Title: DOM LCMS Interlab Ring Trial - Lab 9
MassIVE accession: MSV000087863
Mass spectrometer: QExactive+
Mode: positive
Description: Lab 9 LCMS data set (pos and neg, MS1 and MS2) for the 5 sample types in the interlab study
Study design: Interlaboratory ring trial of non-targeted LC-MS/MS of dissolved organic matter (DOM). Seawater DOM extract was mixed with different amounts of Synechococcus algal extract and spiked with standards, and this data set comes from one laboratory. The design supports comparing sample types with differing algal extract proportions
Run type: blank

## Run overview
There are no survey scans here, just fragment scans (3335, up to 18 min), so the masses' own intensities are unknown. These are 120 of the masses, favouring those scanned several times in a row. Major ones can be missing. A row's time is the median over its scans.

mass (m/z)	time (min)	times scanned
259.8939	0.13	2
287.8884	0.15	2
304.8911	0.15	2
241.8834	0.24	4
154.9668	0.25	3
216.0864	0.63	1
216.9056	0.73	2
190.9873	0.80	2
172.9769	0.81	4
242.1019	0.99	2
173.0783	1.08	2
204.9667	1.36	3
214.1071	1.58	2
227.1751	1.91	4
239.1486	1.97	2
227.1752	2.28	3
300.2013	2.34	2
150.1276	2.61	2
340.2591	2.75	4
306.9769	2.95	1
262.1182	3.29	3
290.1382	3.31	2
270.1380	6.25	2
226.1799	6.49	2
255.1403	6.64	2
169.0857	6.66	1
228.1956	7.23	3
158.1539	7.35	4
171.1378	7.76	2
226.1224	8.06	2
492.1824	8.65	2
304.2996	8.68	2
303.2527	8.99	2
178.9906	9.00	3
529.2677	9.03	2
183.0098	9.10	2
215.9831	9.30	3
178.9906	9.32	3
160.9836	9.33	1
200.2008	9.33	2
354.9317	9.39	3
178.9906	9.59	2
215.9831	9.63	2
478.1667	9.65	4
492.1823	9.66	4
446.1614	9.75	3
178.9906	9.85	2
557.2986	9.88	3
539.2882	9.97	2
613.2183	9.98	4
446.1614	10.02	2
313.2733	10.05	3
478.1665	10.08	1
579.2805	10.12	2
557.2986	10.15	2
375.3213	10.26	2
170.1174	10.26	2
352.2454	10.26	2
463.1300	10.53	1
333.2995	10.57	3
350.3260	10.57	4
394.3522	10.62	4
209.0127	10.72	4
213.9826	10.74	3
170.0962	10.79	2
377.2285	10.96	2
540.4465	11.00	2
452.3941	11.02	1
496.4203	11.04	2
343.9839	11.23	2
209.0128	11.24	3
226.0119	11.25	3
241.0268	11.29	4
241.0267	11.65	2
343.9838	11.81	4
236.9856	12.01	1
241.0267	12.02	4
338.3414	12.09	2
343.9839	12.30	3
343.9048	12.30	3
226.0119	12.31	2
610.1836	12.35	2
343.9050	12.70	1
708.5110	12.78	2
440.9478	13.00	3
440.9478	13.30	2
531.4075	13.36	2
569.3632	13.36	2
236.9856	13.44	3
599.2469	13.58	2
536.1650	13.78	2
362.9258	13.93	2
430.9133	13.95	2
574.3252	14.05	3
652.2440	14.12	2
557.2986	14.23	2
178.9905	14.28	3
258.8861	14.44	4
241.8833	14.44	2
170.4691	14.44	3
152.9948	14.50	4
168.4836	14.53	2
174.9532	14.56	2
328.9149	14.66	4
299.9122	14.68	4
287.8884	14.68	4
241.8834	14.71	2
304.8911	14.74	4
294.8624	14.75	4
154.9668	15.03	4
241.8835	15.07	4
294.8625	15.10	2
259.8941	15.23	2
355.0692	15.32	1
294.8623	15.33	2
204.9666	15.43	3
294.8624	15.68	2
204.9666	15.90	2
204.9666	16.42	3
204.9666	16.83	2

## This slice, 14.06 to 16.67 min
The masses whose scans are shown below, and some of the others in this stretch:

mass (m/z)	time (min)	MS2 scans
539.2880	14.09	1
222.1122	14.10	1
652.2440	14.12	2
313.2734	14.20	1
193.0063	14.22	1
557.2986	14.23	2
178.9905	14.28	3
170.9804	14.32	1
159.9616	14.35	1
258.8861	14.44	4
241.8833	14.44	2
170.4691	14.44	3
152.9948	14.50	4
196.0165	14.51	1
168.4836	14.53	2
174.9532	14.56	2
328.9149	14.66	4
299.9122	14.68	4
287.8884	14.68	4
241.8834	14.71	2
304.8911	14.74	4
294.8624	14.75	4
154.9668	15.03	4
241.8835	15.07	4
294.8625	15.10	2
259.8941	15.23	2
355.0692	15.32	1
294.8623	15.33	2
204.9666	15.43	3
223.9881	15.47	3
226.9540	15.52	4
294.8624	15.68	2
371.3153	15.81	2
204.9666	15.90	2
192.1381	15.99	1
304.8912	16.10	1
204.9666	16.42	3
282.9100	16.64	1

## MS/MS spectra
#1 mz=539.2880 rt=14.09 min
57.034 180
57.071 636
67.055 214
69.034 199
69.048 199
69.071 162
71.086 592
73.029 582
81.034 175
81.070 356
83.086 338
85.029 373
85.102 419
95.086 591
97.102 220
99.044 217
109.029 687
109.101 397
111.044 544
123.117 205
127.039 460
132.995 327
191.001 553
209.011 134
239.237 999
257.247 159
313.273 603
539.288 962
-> Best ion formula, uncertain: C25H47O10S+. Another ion of the same compound would help confirm this.

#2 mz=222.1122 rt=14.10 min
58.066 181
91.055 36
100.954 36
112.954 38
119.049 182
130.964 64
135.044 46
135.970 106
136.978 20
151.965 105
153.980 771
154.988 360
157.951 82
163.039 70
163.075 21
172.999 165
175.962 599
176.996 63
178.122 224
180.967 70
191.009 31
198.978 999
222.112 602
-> Best ion formula, uncertain: C12H16NO3+. Much of the strong signal is not assigned to this ion.

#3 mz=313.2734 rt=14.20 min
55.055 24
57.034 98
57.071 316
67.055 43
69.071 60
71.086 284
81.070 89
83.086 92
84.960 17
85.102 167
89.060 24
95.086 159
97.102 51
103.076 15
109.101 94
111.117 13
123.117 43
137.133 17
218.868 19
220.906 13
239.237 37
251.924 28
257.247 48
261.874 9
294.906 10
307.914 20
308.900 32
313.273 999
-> Likely the lipid MG 16:0 (C19H38O4, [M+H-H2O]+).

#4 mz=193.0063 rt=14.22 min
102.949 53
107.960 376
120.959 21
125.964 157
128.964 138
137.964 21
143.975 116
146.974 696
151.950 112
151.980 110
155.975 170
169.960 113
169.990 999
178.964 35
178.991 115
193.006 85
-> Likely inorganic or metal-containing ion.

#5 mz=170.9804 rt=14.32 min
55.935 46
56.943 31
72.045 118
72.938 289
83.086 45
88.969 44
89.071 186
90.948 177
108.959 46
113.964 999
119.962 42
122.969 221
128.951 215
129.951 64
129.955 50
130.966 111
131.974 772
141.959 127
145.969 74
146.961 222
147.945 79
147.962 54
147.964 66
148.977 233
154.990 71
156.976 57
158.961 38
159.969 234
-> Likely inorganic or metal-containing ion.

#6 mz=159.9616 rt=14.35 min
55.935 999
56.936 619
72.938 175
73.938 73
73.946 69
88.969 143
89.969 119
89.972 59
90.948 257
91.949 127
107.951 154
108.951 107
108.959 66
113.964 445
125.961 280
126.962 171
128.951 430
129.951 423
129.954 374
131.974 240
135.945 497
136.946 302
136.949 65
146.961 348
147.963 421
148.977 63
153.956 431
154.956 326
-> Likely inorganic or metal-containing ion.

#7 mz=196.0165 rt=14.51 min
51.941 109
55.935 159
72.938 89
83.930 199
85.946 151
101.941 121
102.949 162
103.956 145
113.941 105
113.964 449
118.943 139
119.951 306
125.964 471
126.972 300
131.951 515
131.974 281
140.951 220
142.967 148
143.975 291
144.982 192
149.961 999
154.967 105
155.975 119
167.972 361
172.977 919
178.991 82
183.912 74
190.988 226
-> Likely inorganic or metal-containing ion.

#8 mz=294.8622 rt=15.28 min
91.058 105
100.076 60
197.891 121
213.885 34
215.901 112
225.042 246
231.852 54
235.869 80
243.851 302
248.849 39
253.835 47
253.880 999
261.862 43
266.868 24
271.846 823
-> Likely inorganic or metal-containing ion.

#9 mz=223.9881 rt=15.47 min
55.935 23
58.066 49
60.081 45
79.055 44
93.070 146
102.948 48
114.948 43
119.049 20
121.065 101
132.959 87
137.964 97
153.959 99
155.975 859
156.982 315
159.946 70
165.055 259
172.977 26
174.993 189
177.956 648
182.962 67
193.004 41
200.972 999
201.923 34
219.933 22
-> Likely inorganic or metal-containing ion.

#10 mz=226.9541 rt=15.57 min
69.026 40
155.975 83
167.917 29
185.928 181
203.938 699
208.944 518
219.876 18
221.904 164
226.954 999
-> Likely salt cluster ion.

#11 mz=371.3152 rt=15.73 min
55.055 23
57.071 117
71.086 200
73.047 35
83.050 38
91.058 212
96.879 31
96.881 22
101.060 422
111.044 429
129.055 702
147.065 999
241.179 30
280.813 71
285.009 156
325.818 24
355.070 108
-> Likely Di(2-ethylhexyl) adipate, CCCCC(CC)COC(=O)CCCCC(=O)OCC(CC)CCCC (C22H42O4, [M+H]+). Class: Fatty Acyls.
Ranked candidates for C22H42O4 [M+H]+: Di(2-ethylhexyl) adipate, CCCCC(CC)COC(=O)CCCCC(=O)OCC(CC)CCCC (0.72); Dioctyl adipate, CCCCCCCCOC(=O)CCCCC(=O)OCCCCCCCC (0.07); something else (0.21)

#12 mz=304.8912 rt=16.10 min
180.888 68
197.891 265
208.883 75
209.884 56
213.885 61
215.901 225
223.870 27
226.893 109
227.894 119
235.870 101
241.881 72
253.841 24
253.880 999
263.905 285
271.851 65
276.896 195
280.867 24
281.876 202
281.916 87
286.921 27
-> Likely inorganic or metal-containing ion.

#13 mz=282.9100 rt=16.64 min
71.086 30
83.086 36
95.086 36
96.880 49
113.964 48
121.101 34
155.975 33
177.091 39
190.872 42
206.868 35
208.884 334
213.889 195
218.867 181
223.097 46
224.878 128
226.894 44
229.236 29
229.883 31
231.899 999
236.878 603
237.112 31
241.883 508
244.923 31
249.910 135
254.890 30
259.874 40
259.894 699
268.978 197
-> Likely inorganic or metal-containing ion.

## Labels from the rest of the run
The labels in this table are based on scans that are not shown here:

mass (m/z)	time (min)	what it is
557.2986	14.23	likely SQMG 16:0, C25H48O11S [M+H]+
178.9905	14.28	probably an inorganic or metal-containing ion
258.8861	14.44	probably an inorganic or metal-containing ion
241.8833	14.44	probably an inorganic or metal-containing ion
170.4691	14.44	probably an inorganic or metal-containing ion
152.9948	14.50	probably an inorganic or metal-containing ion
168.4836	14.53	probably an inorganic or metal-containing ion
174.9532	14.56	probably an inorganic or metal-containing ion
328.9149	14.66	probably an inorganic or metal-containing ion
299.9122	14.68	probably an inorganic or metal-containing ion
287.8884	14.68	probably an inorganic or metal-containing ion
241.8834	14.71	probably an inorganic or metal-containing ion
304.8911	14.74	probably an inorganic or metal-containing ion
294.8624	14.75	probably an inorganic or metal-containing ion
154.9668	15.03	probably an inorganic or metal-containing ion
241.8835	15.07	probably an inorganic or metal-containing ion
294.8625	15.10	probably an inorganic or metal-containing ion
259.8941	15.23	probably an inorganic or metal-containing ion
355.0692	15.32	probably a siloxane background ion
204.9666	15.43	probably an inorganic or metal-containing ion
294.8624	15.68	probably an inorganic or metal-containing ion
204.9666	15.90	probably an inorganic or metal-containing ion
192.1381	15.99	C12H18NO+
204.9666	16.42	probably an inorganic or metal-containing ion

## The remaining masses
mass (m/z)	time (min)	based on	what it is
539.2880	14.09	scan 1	tentatively C25H47O10S+
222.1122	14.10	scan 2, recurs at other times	tentatively C12H16NO3+ (the spectrum may be mixed) (perhaps background, or a peak's tail)
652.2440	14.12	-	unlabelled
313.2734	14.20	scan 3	likely MG 16:0, C19H38O4 [M+H-H2O]+
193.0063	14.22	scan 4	probably an inorganic or metal-containing ion
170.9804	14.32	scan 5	probably an inorganic or metal-containing ion
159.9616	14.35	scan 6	probably an inorganic or metal-containing ion
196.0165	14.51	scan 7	probably an inorganic or metal-containing ion
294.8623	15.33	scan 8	probably an inorganic or metal-containing ion
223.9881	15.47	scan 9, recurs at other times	probably an inorganic or metal-containing ion (perhaps background, or a peak's tail)
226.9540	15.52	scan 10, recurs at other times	probably a salt cluster ion (perhaps background, or a peak's tail)
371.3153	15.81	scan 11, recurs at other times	likely Di(2-ethylhexyl) adipate, C22H42O4 [M+H]+, usually a lab contaminant (perhaps background, or a peak's tail)
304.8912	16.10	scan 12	probably an inorganic or metal-containing ion
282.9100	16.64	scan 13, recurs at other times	probably an inorganic or metal-containing ion (perhaps background, or a peak's tail)